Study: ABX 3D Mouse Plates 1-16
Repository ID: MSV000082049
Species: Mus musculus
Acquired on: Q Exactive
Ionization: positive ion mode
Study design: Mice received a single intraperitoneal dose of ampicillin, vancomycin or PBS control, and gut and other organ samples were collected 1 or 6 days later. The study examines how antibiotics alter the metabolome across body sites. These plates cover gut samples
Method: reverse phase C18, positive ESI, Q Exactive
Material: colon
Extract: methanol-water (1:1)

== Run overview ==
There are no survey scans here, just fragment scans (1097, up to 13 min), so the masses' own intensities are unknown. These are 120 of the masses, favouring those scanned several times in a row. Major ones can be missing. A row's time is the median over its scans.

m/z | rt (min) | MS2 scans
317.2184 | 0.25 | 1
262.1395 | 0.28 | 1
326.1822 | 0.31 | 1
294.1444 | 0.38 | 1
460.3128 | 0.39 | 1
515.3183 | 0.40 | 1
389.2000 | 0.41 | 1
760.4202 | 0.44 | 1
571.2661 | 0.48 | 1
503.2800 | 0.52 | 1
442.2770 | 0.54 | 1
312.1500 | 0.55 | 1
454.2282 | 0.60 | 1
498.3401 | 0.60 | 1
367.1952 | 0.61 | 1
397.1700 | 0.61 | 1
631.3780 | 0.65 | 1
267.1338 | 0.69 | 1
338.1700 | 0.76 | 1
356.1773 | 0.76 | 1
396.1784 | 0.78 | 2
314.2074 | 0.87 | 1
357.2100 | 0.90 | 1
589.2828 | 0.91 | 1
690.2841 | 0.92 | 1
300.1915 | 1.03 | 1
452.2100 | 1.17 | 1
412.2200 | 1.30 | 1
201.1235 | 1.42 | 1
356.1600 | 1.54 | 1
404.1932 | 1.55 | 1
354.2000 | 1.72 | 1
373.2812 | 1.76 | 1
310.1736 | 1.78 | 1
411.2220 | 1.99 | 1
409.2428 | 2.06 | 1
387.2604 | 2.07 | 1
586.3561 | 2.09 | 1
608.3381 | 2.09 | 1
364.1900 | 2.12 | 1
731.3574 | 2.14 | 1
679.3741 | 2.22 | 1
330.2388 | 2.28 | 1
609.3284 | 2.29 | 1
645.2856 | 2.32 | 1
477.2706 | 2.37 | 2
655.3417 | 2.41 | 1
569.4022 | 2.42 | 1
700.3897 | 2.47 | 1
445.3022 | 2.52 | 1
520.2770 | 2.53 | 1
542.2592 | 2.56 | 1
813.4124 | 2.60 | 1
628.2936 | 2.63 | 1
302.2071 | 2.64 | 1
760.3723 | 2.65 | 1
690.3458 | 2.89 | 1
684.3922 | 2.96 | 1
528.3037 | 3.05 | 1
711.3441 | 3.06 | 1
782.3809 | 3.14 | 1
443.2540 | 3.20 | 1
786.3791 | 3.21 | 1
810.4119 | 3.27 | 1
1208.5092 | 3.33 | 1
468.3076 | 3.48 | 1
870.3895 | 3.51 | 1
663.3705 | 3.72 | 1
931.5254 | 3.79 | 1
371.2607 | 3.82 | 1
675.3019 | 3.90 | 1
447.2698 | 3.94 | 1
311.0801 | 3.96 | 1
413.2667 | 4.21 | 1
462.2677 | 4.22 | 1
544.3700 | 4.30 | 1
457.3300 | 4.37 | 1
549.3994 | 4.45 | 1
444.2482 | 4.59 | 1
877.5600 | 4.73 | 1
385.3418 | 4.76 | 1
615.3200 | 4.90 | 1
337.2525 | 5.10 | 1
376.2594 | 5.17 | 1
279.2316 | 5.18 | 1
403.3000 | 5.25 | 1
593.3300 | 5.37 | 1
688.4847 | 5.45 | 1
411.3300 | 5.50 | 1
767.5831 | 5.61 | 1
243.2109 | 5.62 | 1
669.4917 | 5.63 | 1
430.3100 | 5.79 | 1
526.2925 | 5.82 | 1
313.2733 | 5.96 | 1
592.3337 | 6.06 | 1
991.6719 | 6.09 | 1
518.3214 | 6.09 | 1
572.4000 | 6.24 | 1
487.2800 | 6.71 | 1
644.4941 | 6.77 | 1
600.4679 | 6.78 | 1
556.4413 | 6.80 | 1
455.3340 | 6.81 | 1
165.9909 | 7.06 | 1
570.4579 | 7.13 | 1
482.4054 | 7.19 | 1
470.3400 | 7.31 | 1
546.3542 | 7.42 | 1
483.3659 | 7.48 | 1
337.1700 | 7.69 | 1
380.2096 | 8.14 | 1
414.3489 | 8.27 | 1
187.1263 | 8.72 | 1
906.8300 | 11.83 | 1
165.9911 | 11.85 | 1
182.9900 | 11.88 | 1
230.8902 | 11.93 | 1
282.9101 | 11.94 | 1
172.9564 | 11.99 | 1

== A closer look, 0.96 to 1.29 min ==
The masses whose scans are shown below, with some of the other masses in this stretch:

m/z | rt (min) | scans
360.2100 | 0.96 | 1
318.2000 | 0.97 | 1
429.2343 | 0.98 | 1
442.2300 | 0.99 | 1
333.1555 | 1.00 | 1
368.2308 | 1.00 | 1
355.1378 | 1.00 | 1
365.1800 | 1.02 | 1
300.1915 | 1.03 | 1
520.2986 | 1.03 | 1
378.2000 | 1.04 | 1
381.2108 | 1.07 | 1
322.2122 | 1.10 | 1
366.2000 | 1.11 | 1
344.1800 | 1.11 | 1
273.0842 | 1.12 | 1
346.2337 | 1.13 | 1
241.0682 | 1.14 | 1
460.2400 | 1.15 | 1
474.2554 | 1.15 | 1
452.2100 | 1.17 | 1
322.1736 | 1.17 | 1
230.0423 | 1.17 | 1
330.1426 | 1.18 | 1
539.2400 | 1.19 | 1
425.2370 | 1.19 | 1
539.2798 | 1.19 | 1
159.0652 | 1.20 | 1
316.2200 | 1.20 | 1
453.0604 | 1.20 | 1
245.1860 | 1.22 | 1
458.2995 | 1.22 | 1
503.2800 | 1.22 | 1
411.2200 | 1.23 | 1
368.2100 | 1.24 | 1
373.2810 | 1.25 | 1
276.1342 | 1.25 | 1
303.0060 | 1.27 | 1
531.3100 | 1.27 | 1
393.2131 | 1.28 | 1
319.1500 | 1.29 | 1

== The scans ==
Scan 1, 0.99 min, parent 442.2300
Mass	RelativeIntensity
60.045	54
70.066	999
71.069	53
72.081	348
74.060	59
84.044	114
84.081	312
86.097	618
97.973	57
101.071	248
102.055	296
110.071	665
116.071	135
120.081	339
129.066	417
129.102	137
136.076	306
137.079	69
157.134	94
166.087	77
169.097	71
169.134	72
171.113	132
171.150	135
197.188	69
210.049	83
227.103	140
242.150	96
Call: Tentative composition C19H32N5O7+. This ion alone may not settle the call. (p = 0.85).
Assigned peaks: 60.045 C2H6NO+ | 70.066 C4H8N+ | 72.081 C4H10N+ | 74.060 C3H8NO+ | 84.044 C4H6NO+ | 84.081 C5H10N+ | 86.097 C5H12N+ | 101.071 C4H9N2O+ | 102.055 C4H8NO2+ | 110.071 C5H8N3+ | 116.071 C5H10NO2+ | 120.081 C8H10N+ | 129.066 C5H9N2O2+ | 129.102 C6H13N2O+ | 136.076 C8H10NO+ | 157.134 C8H17N2O+ | 166.087 C9H12NO2+ | 169.097 C8H13N2O2+ | 169.134 C9H17N2O+ | 171.113 C8H15N2O2+ | 171.150 C9H19N2O+ | 227.103 C10H15N2O4+ | 242.150 C11H20N3O3+

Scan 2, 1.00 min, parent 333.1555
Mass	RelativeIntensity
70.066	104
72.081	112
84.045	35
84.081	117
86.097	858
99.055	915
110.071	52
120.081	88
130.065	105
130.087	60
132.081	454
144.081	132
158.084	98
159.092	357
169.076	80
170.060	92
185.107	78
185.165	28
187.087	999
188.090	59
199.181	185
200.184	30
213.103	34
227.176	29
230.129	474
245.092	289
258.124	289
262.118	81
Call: [M+H]+ of C16H20N4O4; probably CC(N)C(=O)NC(Cc1c[nH]c2ccccc12)C(=O)NCC(=O)O or a near isomer. (p = 0.74).
Assigned peaks: 70.066 C4H8N+ | 72.081 C4H10N+ | 84.081 C5H10N+ | 86.097 C5H12N+ | 99.055 C4H7N2O+ | 110.071 C5H8N3+ | 120.081 C8H10N+ | 130.065 C9H8N+ | 130.087 C6H12NO2+ | 132.081 C9H10N+ | 144.081 C10H10N+ | 159.092 C10H11N2+ | 169.076 C11H9N2+ | 170.060 C11H8NO+ | 185.107 C12H13N2+ | 187.087 C11H11N2O+ | 230.129 C13H16N3O+ | 245.092 C13H13N2O3+ | 258.124 C14H16N3O2+ | 262.118 C13H16N3O3+

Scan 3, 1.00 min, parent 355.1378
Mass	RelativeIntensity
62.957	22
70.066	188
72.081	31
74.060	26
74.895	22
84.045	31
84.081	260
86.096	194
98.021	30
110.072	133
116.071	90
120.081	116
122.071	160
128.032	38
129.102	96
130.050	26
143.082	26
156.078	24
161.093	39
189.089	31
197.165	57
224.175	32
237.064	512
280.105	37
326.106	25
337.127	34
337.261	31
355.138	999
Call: Elutes with scan 2, and the two masses fit one molecule, C16H20N4O4, as [M+H]+ there and [M+Na]+ here. Tentatively CC(N)C(=O)NC(Cc1c[nH]c2ccccc12)C(=O)NCC(=O)O or a related isomer (C16H20N4O4, [M+Na]+). This ion alone may not settle the call. (p = 0.69).
Assigned peaks: 70.066 C4H8N+ | 72.081 C4H10N+ | 74.060 C3H8NO+ | 84.045 C4H6NO+ | 84.081 C5H10N+ | 86.096 C5H12N+ | 98.021 C2H5NNaO2+ | 110.072 C5H8N3+ | 116.071 C5H10NO2+ | 120.081 C8H10N+ | 122.071 C6H8N3+ | 128.032 C3H7NNaO3+ | 129.102 C6H13N2O+ | 130.050 C5H8NO3+ | 143.082 C6H11N2O2+ | 161.093 C6H13N2O3+ | 189.089 C10H14NaO2+ | 237.064 C12H10N2NaO2+ | 280.105 C14H15N3NaO2+ | 337.127 C16H18N4NaO3+ | 355.138 C16H20N4NaO4+ precursor

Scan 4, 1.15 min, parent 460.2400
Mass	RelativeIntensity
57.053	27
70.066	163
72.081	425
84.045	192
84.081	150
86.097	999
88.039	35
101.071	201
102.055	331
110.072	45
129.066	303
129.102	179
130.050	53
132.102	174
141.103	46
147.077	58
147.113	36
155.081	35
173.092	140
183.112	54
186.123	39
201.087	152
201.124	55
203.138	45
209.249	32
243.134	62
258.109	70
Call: Likely formula C19H33N5O8 ([M+H]+, ion C19H34N5O8+). (p = 0.84).
Assigned peaks: 70.066 C4H8N+ | 72.081 C4H10N+ | 84.045 C4H6NO+ | 84.081 C5H10N+ | 86.097 C5H12N+ | 101.071 C4H9N2O+ | 102.055 C4H8NO2+ | 110.072 C5H8N3+ | 129.066 C5H9N2O2+ | 129.102 C6H13N2O+ | 130.050 C5H8NO3+ | 132.102 C6H14NO2+ | 141.103 C7H13N2O+ | 147.077 C5H11N2O3+ | 173.092 C7H13N2O3+ | 201.087 C8H13N2O4+ | 201.124 C9H17N2O3+ | 203.138 C9H19N2O3+ | 243.134 C11H19N2O4+ | 258.109 C10H16N3O5+

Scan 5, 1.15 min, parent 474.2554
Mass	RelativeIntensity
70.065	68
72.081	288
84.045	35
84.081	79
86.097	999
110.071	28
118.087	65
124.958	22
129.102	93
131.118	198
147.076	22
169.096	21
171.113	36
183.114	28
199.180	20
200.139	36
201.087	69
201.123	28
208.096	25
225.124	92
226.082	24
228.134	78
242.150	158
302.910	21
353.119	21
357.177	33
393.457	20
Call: Likely formula C20H35N5O8 ([M+H]+, ion C20H36N5O8+). (p = 0.89).
Assigned peaks: 70.065 C4H8N+ | 72.081 C4H10N+ | 84.081 C5H10N+ | 86.097 C5H12N+ | 118.087 C5H12NO2+ | 129.102 C6H13N2O+ | 131.118 C6H15N2O+ | 201.087 C8H13N2O4+ | 225.124 C11H17N2O3+ | 228.134 C10H18N3O3+ | 242.150 C11H20N3O3+
Candidates for C20H35N5O8 [M+H]+, with the chance of each: CC(C)CC(N)C(=O)NC(CCC(=O)O)C(=O)NC(CC(N)=O)C(=O)NC(C(=O)O)C(C)C (in silico) 0.12 | other 0.88

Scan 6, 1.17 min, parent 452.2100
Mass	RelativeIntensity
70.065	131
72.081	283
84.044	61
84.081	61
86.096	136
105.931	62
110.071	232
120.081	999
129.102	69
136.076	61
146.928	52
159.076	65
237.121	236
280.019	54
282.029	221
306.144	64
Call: Small ions: 136.076 C8H10NO+, 129.102 C6H13N2O+, 120.081 C8H10N+, 110.071 C5H8N3+, 86.096 C5H12N+, 84.081 C5H10N+, 84.044 C4H6NO+, 72.081 C4H10N+, 70.065 C4H8N+. Possible markers: 120.081 (phenylalanine immonium), 110.071 (histidine immonium).

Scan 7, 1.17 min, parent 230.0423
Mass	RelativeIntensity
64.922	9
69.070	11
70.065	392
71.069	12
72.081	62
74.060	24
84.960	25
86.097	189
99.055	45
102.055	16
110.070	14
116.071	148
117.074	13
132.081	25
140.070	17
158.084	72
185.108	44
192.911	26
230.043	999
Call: Tentative composition C10H9NNaO4+. This ion alone may not settle the call.

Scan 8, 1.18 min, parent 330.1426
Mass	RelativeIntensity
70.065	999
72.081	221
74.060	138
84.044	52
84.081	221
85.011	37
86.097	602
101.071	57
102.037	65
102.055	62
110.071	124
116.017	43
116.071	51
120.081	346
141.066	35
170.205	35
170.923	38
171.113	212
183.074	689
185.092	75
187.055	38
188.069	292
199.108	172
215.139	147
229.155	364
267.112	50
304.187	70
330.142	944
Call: Likely formula C15H21N3O4 ([M+Na]+, ion C15H21N3NaO4+). This ion alone may not settle the call. (p = 0.86).
Assigned peaks: 70.065 C4H8N+ | 72.081 C4H10N+ | 74.060 C3H8NO+ | 84.044 C4H6NO+ | 84.081 C5H10N+ | 86.097 C5H12N+ | 101.071 C4H9N2O+ | 102.055 C4H8NO2+ | 110.071 C5H8N3+ | 116.071 C5H10NO2+ | 120.081 C8H10N+ | 171.113 C8H15N2O2+ | 183.074 C6H12N2NaO3+ | 185.092 C8H13N2O3+ | 188.069 C9H11NNaO2+ | 199.108 C9H15N2O3+ | 215.139 C10H19N2O3+ | 330.142 C15H21N3NaO4+ precursor

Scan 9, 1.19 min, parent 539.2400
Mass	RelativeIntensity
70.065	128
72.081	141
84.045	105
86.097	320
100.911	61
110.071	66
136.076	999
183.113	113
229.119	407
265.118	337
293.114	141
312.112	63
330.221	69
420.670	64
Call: Small ions: 136.076 C8H10NO+, 110.071 C5H8N3+, 86.097 C5H12N+, 84.045 C4H6NO+, 72.081 C4H10N+, 70.065 C4H8N+. Possible markers: 136.076 (tyrosine immonium), 86.097 (leucine or isoleucine immonium).

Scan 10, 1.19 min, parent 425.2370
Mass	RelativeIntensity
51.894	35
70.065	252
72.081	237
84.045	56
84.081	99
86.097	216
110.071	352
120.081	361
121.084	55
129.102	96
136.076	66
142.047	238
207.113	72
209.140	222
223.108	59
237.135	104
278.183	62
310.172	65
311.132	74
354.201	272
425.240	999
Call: Tentative composition C18H34N4NaO6+. (p = 0.69).
Assigned peaks: 70.065 C4H8N+ | 72.081 C4H10N+ | 84.045 C4H6NO+ | 84.081 C5H10N+ | 86.097 C5H12N+ | 110.071 C5H8N3+ | 120.081 C8H10N+ | 129.102 C6H13N2O+ | 136.076 C8H10NO+ | 142.047 C4H9NNaO3+ | 207.113 C11H15N2O2+ | 209.140 C10H17N4O+ | 223.108 C11H15N2O3+ | 237.135 C11H17N4O2+ | 278.183 C13H25N3NaO2+ | 311.132 C11H20N4NaO5+ | 354.201 C15H29N3NaO5+ | 425.240 C18H34N4NaO6+ precursor

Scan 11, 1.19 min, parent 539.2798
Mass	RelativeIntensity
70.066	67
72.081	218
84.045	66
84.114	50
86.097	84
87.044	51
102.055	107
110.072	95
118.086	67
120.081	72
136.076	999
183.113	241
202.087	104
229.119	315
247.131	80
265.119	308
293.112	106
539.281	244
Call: Likely formula C22H40N6O8 ([M+Na]+, ion C22H40N6NaO8+). A better scan would help confirm this. (p = 0.76).
Assigned peaks: 70.066 C4H8N+ | 72.081 C4H10N+ | 84.045 C4H6NO+ | 86.097 C5H12N+ | 87.044 C4H7O2+ | 102.055 C4H8NO2+ | 110.072 C5H8N3+ | 118.086 C5H12NO2+ | 120.081 C8H10N+ | 136.076 C8H10NO+ | 183.113 C9H15N2O2+ | 202.087 C12H12NO2+ | 539.281 C22H40N6NaO8+ precursor

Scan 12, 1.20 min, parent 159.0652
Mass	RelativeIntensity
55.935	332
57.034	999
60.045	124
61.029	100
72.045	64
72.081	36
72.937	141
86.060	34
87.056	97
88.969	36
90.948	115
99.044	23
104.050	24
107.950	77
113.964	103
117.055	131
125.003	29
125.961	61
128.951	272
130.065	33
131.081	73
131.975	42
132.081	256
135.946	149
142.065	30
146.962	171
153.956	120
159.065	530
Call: Tentative composition C7H11O4+. May be an in-source fragment.

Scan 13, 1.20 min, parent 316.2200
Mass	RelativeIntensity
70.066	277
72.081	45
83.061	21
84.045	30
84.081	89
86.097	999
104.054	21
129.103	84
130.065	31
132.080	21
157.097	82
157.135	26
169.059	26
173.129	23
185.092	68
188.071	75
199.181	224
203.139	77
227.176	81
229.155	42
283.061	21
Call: Small ions: 86.097 C5H12N+, 84.081 C5H10N+, 70.066 C4H8N+. Possible markers: 86.097 (leucine or isoleucine immonium), 70.066 (proline immonium).

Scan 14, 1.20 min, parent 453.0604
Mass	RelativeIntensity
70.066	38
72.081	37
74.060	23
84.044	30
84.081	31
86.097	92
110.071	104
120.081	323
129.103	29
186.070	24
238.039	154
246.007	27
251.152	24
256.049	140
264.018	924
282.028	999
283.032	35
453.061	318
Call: Candidate ion formulas, none certain: C18H17N2O10S+ 0.55. Top candidate: [M+H]+ of C18H16N2O10S. Assuming C18H17N2O10S+: assigned ions: 282.028 C8H12NO8S+, 264.018 C8H10NO7S+, 120.081 C8H10N+.

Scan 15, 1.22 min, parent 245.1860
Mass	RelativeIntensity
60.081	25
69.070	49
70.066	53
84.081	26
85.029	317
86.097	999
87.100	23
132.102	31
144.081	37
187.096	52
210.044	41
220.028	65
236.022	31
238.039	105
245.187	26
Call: Tentatively Leucylleucine, CC(C)CC(N)C(=O)NC(CC(C)C)C(=O)O or a related isomer (C12H24N2O3, [M+H]+). (p = 0.54). Likely class: Carboxylic acids and derivatives.
Assigned peaks: 69.070 C5H9+ | 70.066 C4H8N+ | 85.029 C4H5O2+ | 86.097 C5H12N+ | 245.187 C12H25N2O3+ precursor

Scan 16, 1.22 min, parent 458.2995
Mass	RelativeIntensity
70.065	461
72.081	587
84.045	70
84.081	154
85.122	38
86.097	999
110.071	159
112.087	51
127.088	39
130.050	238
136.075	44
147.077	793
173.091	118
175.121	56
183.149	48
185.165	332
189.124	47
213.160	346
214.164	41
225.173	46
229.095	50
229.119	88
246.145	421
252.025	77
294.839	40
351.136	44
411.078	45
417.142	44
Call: Small ions: 147.077 C5H11N2O3+, 130.050 C5H8NO3+, 112.087 C5H10N3+, 110.071 C5H8N3+, 86.097 C5H12N+, 84.081 C5H10N+, 84.045 C4H6NO+, 72.081 C4H10N+, 70.065 C4H8N+. Possible markers: 110.071 (histidine immonium), 86.097 (leucine or isoleucine immonium), 84.081 (lysine or pipecolate immonium).

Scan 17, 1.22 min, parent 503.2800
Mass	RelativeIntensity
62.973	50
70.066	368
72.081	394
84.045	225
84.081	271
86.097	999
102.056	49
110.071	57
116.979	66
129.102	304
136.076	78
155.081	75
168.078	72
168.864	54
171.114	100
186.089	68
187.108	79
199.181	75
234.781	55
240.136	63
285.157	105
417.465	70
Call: Small ions: 136.076 C8H10NO+, 129.102 C6H13N2O+, 110.071 C5H8N3+, 86.097 C5H12N+, 84.081 C5H10N+, 84.045 C4H6NO+, 72.081 C4H10N+, 70.066 C4H8N+. Possible markers: 86.097 (leucine or isoleucine immonium), 84.081 (lysine or pipecolate immonium), 84.045 (glutamate or glutamine fragment).

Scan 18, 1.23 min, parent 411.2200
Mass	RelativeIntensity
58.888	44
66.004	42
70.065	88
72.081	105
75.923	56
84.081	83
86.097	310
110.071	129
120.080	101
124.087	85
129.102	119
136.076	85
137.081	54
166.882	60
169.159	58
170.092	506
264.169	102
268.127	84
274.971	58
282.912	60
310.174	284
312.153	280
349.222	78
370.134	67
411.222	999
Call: Likely formula C17H32N4O6 ([M+Na]+, ion C17H32N4NaO6+). A better scan would help confirm this. (p = 0.84).
Assigned peaks: 70.065 C4H8N+ | 72.081 C4H10N+ | 84.081 C5H10N+ | 86.097 C5H12N+ | 110.071 C5H8N3+ | 120.080 C8H10N+ | 124.087 C6H10N3+ | 129.102 C6H13N2O+ | 136.076 C8H10NO+ | 169.159 C11H21O+ | 170.092 C7H12N3O2+ | 264.169 C12H23N3NaO2+ | 268.127 C10H19N3NaO4+ | 310.174 C13H25N3NaO4+ | 312.153 C12H23N3NaO5+ | 349.222 C16H30N4NaO3+ | 411.222 C17H32N4NaO6+ precursor

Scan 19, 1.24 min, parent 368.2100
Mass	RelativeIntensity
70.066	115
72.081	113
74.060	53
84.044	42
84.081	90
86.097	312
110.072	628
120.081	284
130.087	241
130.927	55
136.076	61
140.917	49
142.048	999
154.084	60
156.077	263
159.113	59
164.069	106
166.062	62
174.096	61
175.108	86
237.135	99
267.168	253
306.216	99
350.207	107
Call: Small ions: 159.113 C7H15N2O2+, 156.077 C6H10N3O2+, 136.076 C8H10NO+, 130.087 C6H12NO2+, 120.081 C8H10N+, 110.072 C5H8N3+, 86.097 C5H12N+, 84.081 C5H10N+, 74.060 C3H8NO+, 72.081 C4H10N+, 70.066 C4H8N+. Possible markers: 120.081 (phenylalanine immonium), 110.072 (histidine immonium), 86.097 (leucine or isoleucine immonium).

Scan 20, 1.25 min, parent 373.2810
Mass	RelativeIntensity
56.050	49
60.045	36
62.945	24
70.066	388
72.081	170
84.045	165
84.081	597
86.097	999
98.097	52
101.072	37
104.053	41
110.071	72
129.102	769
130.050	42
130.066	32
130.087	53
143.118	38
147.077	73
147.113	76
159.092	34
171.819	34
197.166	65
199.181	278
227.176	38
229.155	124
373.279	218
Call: Tentatively Lys-Ile-Leu, CCC(C)C(NC(=O)C(N)CCCCN)C(=O)NC(CC(C)C)C(=O)O or a related isomer (C18H36N4O4, [M+H]+). (p = 0.52). Likely class: Polypeptides.
Assigned peaks: 56.050 C3H6N+ | 70.066 C4H8N+ | 72.081 C4H10N+ | 84.045 C4H6NO+ | 84.081 C5H10N+ | 86.097 C5H12N+ | 98.097 C6H12N+ | 110.071 C5H8N3+ | 129.102 C6H13N2O+ | 130.050 C5H8NO3+ | 130.087 C6H12NO2+ | 147.077 C5H11N2O3+ | 147.113 C6H15N2O2+ | 197.166 C11H21N2O+ | 199.181 C11H23N2O+ | 229.155 C11H21N2O3+ | 373.279 C18H37N4O4+ precursor

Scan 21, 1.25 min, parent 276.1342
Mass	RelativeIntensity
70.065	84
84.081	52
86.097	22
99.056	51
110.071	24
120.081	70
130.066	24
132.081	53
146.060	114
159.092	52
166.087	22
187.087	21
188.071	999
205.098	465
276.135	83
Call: [M+H]+ of C14H17N3O3; probably Alanyl-tryptophan, CC(N)C(=O)NC(Cc1c[nH]c2ccccc12)C(=O)O or a near isomer. (p = 0.73). Likely class: Carboxylic acids and derivatives.
Assigned peaks: 70.065 C4H8N+ | 84.081 C5H10N+ | 99.056 C4H7N2O+ | 120.081 C8H10N+ | 132.081 C9H10N+ | 146.060 C9H8NO+ | 159.092 C10H11N2+ | 188.071 C11H10NO2+ | 205.098 C11H13N2O2+ | 276.135 C14H18N3O3+ precursor

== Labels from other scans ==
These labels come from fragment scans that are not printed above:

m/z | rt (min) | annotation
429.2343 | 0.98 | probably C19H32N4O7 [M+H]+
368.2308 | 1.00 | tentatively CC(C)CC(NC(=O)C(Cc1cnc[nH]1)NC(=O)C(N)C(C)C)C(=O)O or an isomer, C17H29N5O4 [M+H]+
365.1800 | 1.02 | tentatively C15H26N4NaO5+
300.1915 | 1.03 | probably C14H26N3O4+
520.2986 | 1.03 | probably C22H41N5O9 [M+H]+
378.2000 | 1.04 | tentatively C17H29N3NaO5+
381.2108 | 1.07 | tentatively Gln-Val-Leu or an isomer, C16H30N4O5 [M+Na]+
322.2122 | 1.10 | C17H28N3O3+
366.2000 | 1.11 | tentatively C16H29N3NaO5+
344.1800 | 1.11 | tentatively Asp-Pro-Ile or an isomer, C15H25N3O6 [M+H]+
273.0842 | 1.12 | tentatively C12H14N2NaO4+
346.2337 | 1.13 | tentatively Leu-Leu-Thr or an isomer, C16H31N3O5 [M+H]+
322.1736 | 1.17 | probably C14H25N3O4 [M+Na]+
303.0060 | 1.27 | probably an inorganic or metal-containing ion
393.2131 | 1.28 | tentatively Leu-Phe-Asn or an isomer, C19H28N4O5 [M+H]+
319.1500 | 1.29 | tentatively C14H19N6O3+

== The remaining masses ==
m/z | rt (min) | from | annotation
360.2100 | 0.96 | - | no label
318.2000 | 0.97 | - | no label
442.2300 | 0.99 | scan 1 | tentatively C19H32N5O7+
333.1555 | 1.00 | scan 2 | likely CC(N)C(=O)NC(Cc1c[nH]c2ccccc12)C(=O)NCC(=O)O or an isomer, C16H20N4O4 [M+H]+
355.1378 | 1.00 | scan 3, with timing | probably [M+Na]+ of the molecule that gives 333.1555 (likely CC(N)C(=O)NC(Cc1c[nH]c2ccccc12)C(=O)NCC(=O)O or an isomer)
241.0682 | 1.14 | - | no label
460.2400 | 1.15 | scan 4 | probably C19H33N5O8 [M+H]+
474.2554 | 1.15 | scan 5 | probably C20H35N5O8 [M+H]+
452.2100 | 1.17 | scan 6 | no label
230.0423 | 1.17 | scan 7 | tentatively C10H9NNaO4+
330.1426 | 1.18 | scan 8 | probably C15H21N3O4 [M+Na]+
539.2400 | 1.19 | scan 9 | no label
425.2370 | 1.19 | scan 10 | tentatively C18H34N4NaO6+
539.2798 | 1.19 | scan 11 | probably C22H40N6O8 [M+Na]+
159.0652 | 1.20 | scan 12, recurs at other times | tentatively C7H11O4+ (perhaps background, or a peak's tail)
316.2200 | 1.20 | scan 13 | no label
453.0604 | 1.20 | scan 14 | no label
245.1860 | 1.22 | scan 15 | tentatively Leucylleucine or an isomer, C12H24N2O3 [M+H]+
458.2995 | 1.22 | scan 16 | no label
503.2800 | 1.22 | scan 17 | no label
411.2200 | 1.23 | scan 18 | probably C17H32N4O6 [M+Na]+
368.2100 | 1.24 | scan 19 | no label
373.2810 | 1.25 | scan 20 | tentatively Lys-Ile-Leu or an isomer, C18H36N4O4 [M+H]+
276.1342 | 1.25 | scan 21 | likely Alanyl-tryptophan or an isomer, C14H17N3O3 [M+H]+
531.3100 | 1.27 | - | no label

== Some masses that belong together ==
- At 1.00 min, 2 masses probably come from one molecule, likely CC(N)C(=O)NC(Cc1c[nH]c2ccccc12)C(=O)NCC(=O)O or an isomer (C16H20N4O4): 333.1555 [M+H]+ and 355.1378 [M+Na]+.